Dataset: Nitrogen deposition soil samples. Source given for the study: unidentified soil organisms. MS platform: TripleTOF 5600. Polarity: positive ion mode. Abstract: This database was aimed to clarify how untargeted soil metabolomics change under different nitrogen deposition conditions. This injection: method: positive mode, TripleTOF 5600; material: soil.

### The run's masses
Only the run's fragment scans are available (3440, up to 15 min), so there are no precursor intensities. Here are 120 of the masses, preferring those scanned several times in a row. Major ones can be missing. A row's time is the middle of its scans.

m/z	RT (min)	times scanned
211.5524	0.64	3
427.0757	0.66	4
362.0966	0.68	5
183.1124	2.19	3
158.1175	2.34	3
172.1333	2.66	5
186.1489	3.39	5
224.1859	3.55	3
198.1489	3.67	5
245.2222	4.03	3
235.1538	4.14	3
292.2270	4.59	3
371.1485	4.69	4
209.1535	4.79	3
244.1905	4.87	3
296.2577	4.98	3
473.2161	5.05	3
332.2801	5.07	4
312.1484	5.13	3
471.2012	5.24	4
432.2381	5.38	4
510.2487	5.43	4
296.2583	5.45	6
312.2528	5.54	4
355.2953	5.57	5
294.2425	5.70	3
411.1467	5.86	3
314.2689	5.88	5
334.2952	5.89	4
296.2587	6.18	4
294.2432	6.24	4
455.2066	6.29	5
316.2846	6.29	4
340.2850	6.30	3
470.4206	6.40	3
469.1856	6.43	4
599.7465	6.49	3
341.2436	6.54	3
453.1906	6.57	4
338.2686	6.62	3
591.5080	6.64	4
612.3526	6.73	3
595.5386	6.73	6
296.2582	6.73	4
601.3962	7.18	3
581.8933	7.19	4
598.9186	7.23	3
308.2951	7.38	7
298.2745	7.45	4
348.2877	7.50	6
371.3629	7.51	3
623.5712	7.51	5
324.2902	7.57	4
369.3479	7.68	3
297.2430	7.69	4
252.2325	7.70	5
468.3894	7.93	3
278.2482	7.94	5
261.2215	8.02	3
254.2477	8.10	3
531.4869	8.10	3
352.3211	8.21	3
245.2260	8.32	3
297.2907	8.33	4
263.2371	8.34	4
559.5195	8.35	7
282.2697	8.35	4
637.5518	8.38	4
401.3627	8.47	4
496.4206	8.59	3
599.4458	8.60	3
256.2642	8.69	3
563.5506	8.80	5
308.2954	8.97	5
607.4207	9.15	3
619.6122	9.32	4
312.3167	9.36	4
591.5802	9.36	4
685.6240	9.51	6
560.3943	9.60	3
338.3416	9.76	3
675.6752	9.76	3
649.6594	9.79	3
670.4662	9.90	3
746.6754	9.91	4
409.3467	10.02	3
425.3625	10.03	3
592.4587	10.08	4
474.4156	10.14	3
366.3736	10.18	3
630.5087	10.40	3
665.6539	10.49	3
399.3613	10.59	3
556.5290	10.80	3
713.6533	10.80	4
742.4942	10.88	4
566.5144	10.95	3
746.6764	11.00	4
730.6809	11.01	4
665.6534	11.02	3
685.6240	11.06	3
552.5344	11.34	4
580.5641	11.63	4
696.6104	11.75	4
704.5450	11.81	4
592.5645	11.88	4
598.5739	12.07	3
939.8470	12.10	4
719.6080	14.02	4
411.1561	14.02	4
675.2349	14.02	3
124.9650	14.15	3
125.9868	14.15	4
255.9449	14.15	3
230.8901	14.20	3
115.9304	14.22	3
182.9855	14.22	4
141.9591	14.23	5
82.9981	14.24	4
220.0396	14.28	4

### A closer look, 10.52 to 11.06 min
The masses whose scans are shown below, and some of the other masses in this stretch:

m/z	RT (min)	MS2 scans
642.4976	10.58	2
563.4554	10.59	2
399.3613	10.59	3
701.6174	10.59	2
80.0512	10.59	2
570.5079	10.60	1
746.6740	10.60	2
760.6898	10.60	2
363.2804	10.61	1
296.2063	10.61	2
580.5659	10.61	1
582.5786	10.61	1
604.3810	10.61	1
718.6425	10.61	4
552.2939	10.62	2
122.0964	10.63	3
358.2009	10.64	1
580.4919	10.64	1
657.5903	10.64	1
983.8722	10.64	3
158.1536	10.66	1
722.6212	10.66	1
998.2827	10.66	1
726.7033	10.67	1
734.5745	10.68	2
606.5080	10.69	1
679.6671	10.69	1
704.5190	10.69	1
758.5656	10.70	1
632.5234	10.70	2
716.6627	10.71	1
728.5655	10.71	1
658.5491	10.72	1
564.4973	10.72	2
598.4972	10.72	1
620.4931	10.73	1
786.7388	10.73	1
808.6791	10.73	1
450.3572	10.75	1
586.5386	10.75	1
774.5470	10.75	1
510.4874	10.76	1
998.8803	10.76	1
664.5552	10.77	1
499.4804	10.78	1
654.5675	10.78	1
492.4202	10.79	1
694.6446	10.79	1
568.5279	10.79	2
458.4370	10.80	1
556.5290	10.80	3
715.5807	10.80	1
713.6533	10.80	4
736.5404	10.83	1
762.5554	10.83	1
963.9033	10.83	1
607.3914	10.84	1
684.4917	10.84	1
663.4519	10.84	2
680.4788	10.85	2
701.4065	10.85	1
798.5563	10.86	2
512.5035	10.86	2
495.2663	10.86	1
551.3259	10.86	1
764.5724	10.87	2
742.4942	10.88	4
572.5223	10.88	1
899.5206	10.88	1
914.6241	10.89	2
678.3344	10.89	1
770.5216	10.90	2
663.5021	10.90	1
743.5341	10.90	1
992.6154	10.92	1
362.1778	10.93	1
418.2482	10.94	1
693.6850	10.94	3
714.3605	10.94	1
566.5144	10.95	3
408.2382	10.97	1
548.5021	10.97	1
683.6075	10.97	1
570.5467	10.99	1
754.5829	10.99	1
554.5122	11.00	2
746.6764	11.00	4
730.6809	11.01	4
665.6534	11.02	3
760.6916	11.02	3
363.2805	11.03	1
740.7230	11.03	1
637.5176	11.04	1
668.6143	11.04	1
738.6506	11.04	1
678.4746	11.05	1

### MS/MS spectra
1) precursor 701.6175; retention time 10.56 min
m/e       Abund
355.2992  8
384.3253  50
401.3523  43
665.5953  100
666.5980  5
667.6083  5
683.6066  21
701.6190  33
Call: Tentatively CCCCCCC(O)CCCCCCCCCCC(=O)NCc1cccc(CNC(=O)CCCCCCCCCCC(O)CCCCCC)c1 or a related isomer (C44H80N2O4, [M+H]+).
Peak assignments:
  701.6190: precursor
  683.6066: C44H79N2O3+ (loss of H2O)
  665.5953: C44H77N2O2+ (loss of 2 H2O)
  401.3523: C26H45N2O+
  384.3253: C26H42NO+
  355.2992: C25H39O+

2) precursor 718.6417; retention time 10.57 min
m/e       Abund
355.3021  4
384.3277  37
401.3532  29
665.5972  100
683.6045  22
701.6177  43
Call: Likely formula C44H80N2O4 ([M+NH4]+, ion C44H84N3O4+).
Peak assignments:
  701.6177: C44H81N2O4+ (loss of NH3)
  683.6045: C44H79N2O3+ (loss of H2O + NH3)
  665.5972: C44H77N2O2+ (loss of 2 H2O + NH3)
  401.3532: C26H45N2O+
  384.3277: C26H42NO+
  355.3021: C25H39O+

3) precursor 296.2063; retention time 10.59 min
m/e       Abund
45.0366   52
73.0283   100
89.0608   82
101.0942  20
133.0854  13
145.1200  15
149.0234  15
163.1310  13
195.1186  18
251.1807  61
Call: Small ions: 89.0608 C4H9O2+, 73.0283 C3H5O2+. No formula scored well. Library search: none.

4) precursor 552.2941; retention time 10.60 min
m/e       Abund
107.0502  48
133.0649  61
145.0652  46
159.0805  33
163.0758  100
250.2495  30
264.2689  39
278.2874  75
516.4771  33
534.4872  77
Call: Tentative composition C32H42NO7+. A better scan would help confirm this.
Peak assignments:
  264.2689: C18H34N+
  163.0758: C10H11O2+
  159.0805: C11H11O+
  145.0652: C10H9O+
  133.0649: C9H9O+
  107.0502: C7H7O+

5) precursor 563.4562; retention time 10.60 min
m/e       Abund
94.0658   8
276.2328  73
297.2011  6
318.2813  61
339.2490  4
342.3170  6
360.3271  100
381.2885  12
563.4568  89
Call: Likely formula C37H58N2O2 ([M+H]+, ion C37H59N2O2+).
Ranked candidates for C37H58N2O2 [M+H]+:
  0.15 CCCCCCCCCCCC(=O)N(C(=O)Nc1c(C(C)C)cccc1C(C)C)c1c(C(C)C)cccc1C(C)C (in silico)
  0.85 something else
Peak assignments:
  563.4568: precursor
  381.2885: C25H37N2O+ (loss of C12H22O)
  360.3271: C24H42NO+
  342.3170: C24H40N+
  318.2813: C21H36NO+
  276.2328: C18H30NO+
  94.0658: C6H8N+

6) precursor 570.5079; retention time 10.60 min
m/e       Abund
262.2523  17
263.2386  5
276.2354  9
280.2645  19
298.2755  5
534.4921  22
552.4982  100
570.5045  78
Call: Likely formula C34H67NO5 ([M+H]+, ion C34H68NO5+).
Peak assignments:
  570.5045: precursor
  552.4982: C34H66NO4+ (loss of H2O)
  534.4921: C34H64NO3+ (loss of 2 H2O)
  298.2755: C18H36NO2+
  280.2645: C18H34NO+
  263.2386: C18H31O+
  262.2523: C18H32N+

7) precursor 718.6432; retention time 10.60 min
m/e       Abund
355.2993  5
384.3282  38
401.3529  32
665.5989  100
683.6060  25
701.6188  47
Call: Likely formula C44H80N2O4 ([M+NH4]+, ion C44H84N3O4+).
Peak assignments:
  701.6188: C44H81N2O4+ (loss of NH3)
  683.6060: C44H79N2O3+ (loss of H2O + NH3)
  665.5989: C44H77N2O2+ (loss of 2 H2O + NH3)
  401.3529: C26H45N2O+
  384.3282: C26H42NO+
  355.2993: C25H39O+

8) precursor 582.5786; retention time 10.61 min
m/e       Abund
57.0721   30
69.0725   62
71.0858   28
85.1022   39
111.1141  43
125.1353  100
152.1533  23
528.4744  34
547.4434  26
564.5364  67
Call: Tentative composition C37H76NO3+. Much of the strong signal is not assigned to this ion.

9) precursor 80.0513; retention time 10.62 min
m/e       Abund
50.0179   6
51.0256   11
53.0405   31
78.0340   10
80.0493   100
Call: The ion is C5H6N+.

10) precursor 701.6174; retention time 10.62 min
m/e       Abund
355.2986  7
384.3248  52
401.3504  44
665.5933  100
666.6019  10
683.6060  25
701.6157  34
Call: Tentatively CCCCCCC(O)CCCCCCCCCCC(=O)NCc1cccc(CNC(=O)CCCCCCCCCCC(O)CCCCCC)c1 or a related isomer (C44H80N2O4, [M+H]+).
Peak assignments:
  701.6157: precursor
  683.6060: C44H79N2O3+ (loss of H2O)
  665.5933: C44H77N2O2+ (loss of 2 H2O)
  384.3248: C26H42NO+

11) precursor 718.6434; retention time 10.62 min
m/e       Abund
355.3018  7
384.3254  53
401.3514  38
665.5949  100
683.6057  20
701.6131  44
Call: Likely formula C44H80N2O4 ([M+NH4]+, ion C44H84N3O4+).
Peak assignments:
  701.6131: C44H81N2O4+ (loss of NH3)
  683.6057: C44H79N2O3+ (loss of H2O + NH3)
  665.5949: C44H77N2O2+ (loss of 2 H2O + NH3)
  401.3514: C26H45N2O+
  355.3018: C25H39O+

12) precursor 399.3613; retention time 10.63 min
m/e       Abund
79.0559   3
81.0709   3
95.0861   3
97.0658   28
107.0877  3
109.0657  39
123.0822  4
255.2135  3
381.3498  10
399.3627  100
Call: [M+H]+ of C28H46O; best candidate, uncertain: campest-4-en-3-one, CC(C)C(C)CCC(C)C1CCC2C3CCC4=CC(=O)CCC4(C)C3CCC12C. Class: Steroids and steroid derivatives.
Ranked candidates for C28H46O [M+H]+:
  0.69 campest-4-en-3-one, CC(C)C(C)CCC(C)C1CCC2C3CCC4=CC(=O)CCC4(C)C3CCC12C
  0.03 CCC(C)CCCC(C)C1CCC2C3CCC4=CC(=O)CCC4(C)C3CCC12C
  0.28 something else
Peak assignments:
  399.3627: precursor
  381.3498: C28H45+ (loss of H2O)
  109.0657: C7H9O+
  97.0658: C6H9O+
  95.0861: C7H11+
  81.0709: C6H9+

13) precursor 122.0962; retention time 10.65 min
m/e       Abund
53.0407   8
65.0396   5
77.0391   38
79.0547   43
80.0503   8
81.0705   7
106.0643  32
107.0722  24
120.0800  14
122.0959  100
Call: Likely formula C8H11N ([M+H]+, ion C8H12N+).
Ranked candidates for C8H11N [M+H]+:
  0.10 2,4,6-Trimethylpyridine, Cc1cc(C)nc(C)c1
  0.04 3,5-Xylidine, Cc1cc(C)cc(N)c1
  0.03 2,3-Xylidine, Cc1cccc(N)c1C
  0.03 2,4-Dimethylaniline, Cc1ccc(N)c(C)c1
  0.80 something else
Peak assignments:
  122.0959: precursor
  106.0643: C7H8N+ (loss of CH4)
  81.0705: C6H9+ (loss of C2H3N)
  80.0503: C5H6N+ (loss of C3H6)
  79.0547: C6H7+ (loss of C2H5N)
  77.0391: C6H5+ (loss of C2H7N)
  65.0396: C5H5+ (loss of C3H7N)

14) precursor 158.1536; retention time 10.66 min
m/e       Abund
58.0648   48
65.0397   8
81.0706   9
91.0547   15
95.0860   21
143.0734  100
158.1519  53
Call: Tentative composition C9H20NO+.

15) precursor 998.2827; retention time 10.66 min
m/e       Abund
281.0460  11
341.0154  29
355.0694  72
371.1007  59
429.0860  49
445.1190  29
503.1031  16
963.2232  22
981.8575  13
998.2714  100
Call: Likely siloxane background ion.

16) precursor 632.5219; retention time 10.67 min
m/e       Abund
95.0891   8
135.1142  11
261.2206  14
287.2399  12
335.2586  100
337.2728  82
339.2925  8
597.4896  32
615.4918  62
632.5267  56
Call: The ion is C39H70NO5+. Class: Glycerolipids.
Peak assignments:
  632.5267: precursor
  597.4896: C39H65O4+ (loss of H2O + NH3)
  337.2728: C21H37O3+
  335.2586: C21H35O3+
  261.2206: C18H29O+

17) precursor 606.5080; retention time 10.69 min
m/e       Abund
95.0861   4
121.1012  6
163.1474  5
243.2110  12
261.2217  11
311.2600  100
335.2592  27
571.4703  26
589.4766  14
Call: Lipid: DG 16:1_18:3 (C37H64O5, [M+NH4]+).
Peak assignments:
  571.4703: C37H63O4+ (loss of H2O + NH3)
  335.2592: C21H35O3+
  311.2600: C19H35O3+
  261.2217: C18H29O+
  243.2110: C18H27+
  163.1474: C12H19+
  121.1012: C9H13+
  95.0861: C7H11+

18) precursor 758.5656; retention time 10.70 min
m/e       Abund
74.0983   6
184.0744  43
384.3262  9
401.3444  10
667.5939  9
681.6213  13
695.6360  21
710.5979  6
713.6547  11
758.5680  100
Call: phosphatidylcholine; PC 34:2; C42H80NO8P; [M+H]+.
Peak assignments:
  758.5680: precursor
  401.3444: C27H45O2+
  384.3262: C26H42NO+

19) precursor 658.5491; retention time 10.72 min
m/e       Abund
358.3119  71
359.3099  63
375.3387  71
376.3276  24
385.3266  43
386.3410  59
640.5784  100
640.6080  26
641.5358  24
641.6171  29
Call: No formula scored well. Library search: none.

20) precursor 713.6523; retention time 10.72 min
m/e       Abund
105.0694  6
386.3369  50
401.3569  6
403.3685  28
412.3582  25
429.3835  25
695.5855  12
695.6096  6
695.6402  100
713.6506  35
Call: Tentative composition C46H85N2O3+.
Peak assignments:
  713.6506: precursor
  695.6402: C46H83N2O2+ (loss of H2O)
  429.3835: C28H49N2O+
  412.3582: C28H46NO+
  403.3685: C26H47N2O+
  105.0694: C8H9+

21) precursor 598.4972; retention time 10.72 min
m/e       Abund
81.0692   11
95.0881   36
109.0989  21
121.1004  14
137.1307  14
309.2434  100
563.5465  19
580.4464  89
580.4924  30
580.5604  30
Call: No formula scored well. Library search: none.

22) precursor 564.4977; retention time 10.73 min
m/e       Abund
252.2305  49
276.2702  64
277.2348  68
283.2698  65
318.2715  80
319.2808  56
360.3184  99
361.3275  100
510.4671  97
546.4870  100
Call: Likely the lipid Cer 35:3;O3 (C35H65NO4, [M+H]+).

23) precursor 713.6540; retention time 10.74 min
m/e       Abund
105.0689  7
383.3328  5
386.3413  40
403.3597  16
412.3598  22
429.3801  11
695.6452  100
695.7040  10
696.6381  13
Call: Tentative composition C46H85N2O3+.
Peak assignments:
  695.6452: C46H83N2O2+ (loss of H2O)
  412.3598: C28H46NO+
  403.3597: C27H47O2+
  386.3413: C26H44NO+
  383.3328: C27H43O+
  105.0689: C8H9+

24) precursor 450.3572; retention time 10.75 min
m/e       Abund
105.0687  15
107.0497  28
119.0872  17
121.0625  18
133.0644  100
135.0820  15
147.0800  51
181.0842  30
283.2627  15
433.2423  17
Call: Tentative composition C27H48NO4+.
Peak assignments:
  283.2627: C18H35O2+ (loss of C9H13NO2)
  147.0800: C10H11O+
  135.0820: C9H11O+
  133.0644: C9H9O+
  107.0497: C7H7O+
  105.0687: C8H9+

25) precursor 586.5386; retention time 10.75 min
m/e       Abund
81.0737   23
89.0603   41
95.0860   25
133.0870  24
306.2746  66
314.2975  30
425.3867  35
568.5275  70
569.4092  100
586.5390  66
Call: Tentative composition C35H72NO5+.

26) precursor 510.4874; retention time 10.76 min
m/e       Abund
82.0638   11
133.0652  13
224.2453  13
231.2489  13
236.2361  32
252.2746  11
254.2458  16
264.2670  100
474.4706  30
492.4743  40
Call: Likely the lipid Cer 32:1;O2 (C32H63NO3, [M+H]+).
Peak assignments:
  492.4743: C32H62NO2+ (loss of H2O)
  474.4706: C32H60NO+ (loss of 2 H2O)
  264.2670: C18H34N+
  254.2458: C16H32NO+
  236.2361: C16H30N+
  133.0652: C9H9O+
  82.0638: C5H8N+

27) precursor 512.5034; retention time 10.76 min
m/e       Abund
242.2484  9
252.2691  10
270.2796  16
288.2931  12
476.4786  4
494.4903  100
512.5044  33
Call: Likely formula C32H65NO3 ([M+H]+, ion C32H66NO3+).
Peak assignments:
  512.5044: precursor
  494.4903: C32H64NO2+ (loss of H2O)
  476.4786: C32H62NO+ (loss of 2 H2O)
  270.2796: C17H36NO+
  252.2691: C17H34N+
  242.2484: C15H32NO+

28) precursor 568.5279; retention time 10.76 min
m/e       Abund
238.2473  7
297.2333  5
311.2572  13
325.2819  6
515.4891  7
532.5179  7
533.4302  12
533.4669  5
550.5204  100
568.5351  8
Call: Tentative composition C35H70NO4+.
Peak assignments:
  568.5351: precursor
  550.5204: C35H68NO3+ (loss of H2O)
  311.2572: C19H35O3+

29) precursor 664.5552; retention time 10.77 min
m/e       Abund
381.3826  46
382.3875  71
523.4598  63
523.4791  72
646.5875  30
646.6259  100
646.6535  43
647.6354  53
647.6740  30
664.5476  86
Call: No formula scored well. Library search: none.

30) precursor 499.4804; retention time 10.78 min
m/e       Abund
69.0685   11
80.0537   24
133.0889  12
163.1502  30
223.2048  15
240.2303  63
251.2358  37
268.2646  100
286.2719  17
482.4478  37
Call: Small ions: 69.0685 C5H9+. Tentative formulas, best first: C30H63N2O3+ 0.34. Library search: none.

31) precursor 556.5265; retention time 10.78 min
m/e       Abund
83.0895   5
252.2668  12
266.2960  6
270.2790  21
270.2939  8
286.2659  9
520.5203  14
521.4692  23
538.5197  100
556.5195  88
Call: Mass differences fit H2O to 538.5197. Tentative formulas, best first: C34H70NO4+ 0.84. Top candidate: [M+H]+ of C34H69NO4. Under C34H70NO4+: fragments: 538.5197 C34H68NO3+, 270.2790 C17H36NO+, 252.2668 C17H34N+. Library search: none.

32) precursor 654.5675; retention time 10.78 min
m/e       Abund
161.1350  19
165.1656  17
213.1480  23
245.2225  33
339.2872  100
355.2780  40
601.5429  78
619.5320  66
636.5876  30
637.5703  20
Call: The ion is C39H76NO6+.
Peak assignments:
  619.5320: C39H71O5+ (loss of H2O + NH3)
  601.5429: C36H73O6+ (loss of C3H3N)
  339.2872: C21H39O3+
  213.1480: C12H21O3+

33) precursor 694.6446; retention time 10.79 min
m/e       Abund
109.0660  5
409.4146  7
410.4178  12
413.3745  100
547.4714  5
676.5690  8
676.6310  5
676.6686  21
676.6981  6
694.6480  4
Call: Small ions: 109.0660 C7H9O+. Tentative formulas, best first: C42H84N3O4+ 0.38. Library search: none.

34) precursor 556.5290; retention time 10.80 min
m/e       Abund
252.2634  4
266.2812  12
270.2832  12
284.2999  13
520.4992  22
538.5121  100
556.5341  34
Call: The ion is C34H70NO4+. A better scan would help confirm this.

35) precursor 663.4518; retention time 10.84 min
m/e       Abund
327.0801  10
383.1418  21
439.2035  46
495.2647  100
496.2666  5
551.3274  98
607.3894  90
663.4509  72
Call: Putatively Tris(2,4-di-tert-butylphenyl)phosphate (C42H63O4P, [M+H]+): CC(C)(C)c1ccc(OP(=O)(Oc2ccc(C(C)(C)C)cc2C(C)(C)C)Oc2ccc(C(C)(C)C)cc2C(C)(C)C)c(C(C)(C)C)c1.
Peak assignments:
  663.4509: precursor
  607.3894: C38H56O4P+ (loss of C4H8)
  551.3274: C34H48O4P+ (loss of C8H16)
  495.2647: C30H40O4P+ (loss of C12H24)
  439.2035: C26H32O4P+
  383.1418: C22H24O4P+

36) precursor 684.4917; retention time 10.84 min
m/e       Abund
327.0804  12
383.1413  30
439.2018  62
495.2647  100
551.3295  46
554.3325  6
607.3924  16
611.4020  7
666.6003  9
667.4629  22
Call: Mass differences fit NH3 to 667.4629. Tentative formulas, best first: C40H66N3O6+ 0.17. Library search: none.

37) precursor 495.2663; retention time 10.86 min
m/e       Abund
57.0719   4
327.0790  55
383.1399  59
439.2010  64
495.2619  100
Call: [M+H]+ of C30H39O4P; best candidate, uncertain: tris(4-tert-butylphenyl) phosphate, CC(C)(C)c1ccc(OP(=O)(Oc2ccc(C(C)(C)C)cc2)Oc2ccc(C(C)(C)C)cc2)cc1. Class: Organic phosphoric acids and derivatives.
Ranked candidates for C30H39O4P [M+H]+:
  0.52 tris(4-tert-butylphenyl) phosphate, CC(C)(C)c1ccc(OP(=O)(Oc2ccc(C(C)(C)C)cc2)Oc2ccc(C(C)(C)C)cc2)cc1
  0.09 Tris(tert-butylphenyl) phosphate, CC(C)(C)c1ccccc1OP(=O)(Oc1ccccc1C(C)(C)C)Oc1ccccc1C(C)(C)C
  0.06 tris[4-(2-methylpropyl)phenyl] phosphate, CC(C)Cc1ccc(OP(=O)(Oc2ccc(CC(C)C)cc2)Oc2ccc(CC(C)C)cc2)cc1
  0.33 something else
Peak assignments:
  495.2619: precursor
  439.2010: C26H32O4P+ (loss of C4H8)
  383.1399: C22H24O4P+ (loss of C8H16)
  327.0790: C18H16O4P+ (loss of C12H24)

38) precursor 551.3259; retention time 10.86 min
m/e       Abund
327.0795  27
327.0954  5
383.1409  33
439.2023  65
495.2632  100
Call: [M+H]+ of C34H47O4P; best candidate, uncertain: bis(2,4-ditert-butylphenyl) phenyl phosphate, CC(C)(C)c1ccc(OP(=O)(Oc2ccccc2)Oc2ccc(C(C)(C)C)cc2C(C)(C)C)c(C(C)(C)C)c1.
Ranked candidates for C34H47O4P [M+H]+:
  0.55 bis(2,4-ditert-butylphenyl) phenyl phosphate, CC(C)(C)c1ccc(OP(=O)(Oc2ccccc2)Oc2ccc(C(C)(C)C)cc2C(C)(C)C)c(C(C)(C)C)c1
  0.45 something else
Peak assignments:
  495.2632: C30H40O4P+ (loss of C4H8)
  439.2023: C26H32O4P+ (loss of C8H16)
  383.1409: C22H24O4P+ (loss of C12H24)
  327.0795: C18H16O4P+

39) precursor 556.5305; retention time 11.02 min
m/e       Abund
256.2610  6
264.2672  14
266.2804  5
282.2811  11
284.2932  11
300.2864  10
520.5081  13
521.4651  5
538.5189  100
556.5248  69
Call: Likely the lipid Cer 34:0;O3 (C34H69NO4, [M+H]+).
Peak assignments:
  556.5248: precursor
  538.5189: C34H68NO3+ (loss of H2O)
  520.5081: C34H66NO2+ (loss of 2 H2O)
  284.2932: C18H38NO+
  282.2811: C18H36NO+
  264.2672: C18H34N+

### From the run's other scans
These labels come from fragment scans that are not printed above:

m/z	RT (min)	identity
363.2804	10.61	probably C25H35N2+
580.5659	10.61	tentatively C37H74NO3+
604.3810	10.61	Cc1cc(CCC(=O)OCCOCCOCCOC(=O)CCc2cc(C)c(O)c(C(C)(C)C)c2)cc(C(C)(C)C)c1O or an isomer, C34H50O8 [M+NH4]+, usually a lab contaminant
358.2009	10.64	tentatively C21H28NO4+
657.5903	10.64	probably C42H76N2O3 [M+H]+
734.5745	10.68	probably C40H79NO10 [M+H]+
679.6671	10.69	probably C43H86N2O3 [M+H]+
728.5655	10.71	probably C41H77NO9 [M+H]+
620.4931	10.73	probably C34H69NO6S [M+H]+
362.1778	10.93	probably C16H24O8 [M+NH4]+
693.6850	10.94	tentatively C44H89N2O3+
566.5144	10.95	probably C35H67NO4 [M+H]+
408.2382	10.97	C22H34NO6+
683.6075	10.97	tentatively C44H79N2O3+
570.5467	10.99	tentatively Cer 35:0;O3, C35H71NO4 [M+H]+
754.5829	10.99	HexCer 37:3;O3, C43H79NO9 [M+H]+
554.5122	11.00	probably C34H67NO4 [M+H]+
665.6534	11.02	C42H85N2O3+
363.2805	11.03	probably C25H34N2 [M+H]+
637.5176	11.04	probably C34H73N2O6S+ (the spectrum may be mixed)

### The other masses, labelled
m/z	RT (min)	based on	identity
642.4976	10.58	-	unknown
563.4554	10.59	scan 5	probably C37H58N2O2 [M+H]+
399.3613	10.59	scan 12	tentatively campest-4-en-3-one, C28H46O [M+H]+
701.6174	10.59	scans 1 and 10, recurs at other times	tentatively CCCCCCC(O)CCCCCCCCCCC(=O)NCc1cccc(CNC(=O)CCCCCCCCCCC(O)CCCCCC)c1 or an isomer, C44H80N2O4 [M+H]+, usually a lab contaminant (perhaps background, or a peak's tail)
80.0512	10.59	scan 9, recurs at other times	probably C5H6N+ (perhaps background, or a peak's tail)
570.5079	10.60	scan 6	probably C34H67NO5 [M+H]+
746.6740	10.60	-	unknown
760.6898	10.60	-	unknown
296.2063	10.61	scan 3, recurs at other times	unknown (perhaps background, or a peak's tail)
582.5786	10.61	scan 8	tentatively C37H76NO3+ (the spectrum may be mixed)
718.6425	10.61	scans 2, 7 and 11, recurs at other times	probably C44H80N2O4 [M+NH4]+ (perhaps background, or a peak's tail)
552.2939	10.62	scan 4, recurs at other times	tentatively C32H42NO7+ (perhaps background, or a peak's tail)
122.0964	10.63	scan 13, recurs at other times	probably C8H11N [M+H]+ (perhaps background, or a peak's tail)
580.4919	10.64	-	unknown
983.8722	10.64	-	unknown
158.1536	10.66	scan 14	tentatively C9H20NO+
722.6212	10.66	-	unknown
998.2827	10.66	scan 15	probably a siloxane background ion
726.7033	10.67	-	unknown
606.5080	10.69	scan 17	DG 16:1_18:3, C37H64O5 [M+NH4]+
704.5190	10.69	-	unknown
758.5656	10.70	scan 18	PC 34:2, C42H80NO8P [M+H]+
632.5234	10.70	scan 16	C39H70NO5+
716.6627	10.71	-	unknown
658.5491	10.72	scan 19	unknown
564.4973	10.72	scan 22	likely Cer 35:3;O3, C35H65NO4 [M+H]+
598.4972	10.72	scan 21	unknown
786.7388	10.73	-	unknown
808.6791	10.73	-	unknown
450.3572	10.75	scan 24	tentatively C27H48NO4+
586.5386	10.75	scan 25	tentatively C35H72NO5+
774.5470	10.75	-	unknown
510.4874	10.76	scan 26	likely Cer 32:1;O2, C32H63NO3 [M+H]+
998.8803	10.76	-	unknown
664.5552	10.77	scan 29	unknown
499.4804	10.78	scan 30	unknown
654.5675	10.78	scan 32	C39H76NO6+
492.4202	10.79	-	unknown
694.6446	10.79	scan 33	unknown
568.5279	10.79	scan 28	tentatively C35H70NO4+
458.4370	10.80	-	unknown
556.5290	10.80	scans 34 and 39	likely Cer 34:0;O3, C34H69NO4 [M+H]+
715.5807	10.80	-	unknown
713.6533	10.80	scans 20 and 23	tentatively C46H85N2O3+
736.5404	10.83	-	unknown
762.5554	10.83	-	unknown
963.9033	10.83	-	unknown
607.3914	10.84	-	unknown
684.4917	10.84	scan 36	unknown
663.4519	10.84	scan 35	putatively Tris(2,4-di-tert-butylphenyl)phosphate, C42H63O4P [M+H]+, usually a lab contaminant
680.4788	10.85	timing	probably [M+NH4]+ of the molecule that gives 663.4519 (putatively Tris(2,4-di-tert-butylphenyl)phosphate), usually a lab contaminant
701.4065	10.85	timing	probably [M+K]+ of the molecule that gives 663.4519 (putatively Tris(2,4-di-tert-butylphenyl)phosphate), usually a lab contaminant
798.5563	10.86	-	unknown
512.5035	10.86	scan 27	probably C32H65NO3 [M+H]+
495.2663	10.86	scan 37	tentatively tris(4-tert-butylphenyl) phosphate, C30H39O4P [M+H]+, usually a lab contaminant
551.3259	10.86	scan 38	tentatively bis(2,4-ditert-butylphenyl) phenyl phosphate, C34H47O4P [M+H]+, usually a lab contaminant
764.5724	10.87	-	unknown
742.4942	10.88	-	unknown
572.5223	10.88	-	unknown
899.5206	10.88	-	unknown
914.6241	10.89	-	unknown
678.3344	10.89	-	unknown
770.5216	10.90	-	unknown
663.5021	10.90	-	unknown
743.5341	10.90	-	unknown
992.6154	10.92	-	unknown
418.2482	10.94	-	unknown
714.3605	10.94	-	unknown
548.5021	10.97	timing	probably [M+H-H2O]+ of the molecule that gives 566.5144 (C35H67NO4)
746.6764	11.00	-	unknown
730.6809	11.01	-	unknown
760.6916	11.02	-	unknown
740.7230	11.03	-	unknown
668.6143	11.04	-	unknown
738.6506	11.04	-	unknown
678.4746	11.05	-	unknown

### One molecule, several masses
- At 10.84 min, 3 masses probably come from one molecule, putatively Tris(2,4-di-tert-butylphenyl)phosphate (C42H63O4P), usually a lab contaminant: 663.4519 [M+H]+, 680.4788 [M+NH4]+ and 701.4065 [M+K]+.
- At 10.95 min, 2 masses probably come from one molecule, C35H67NO4: 566.5144 [M+H]+ and 548.5021 [M+H-H2O]+.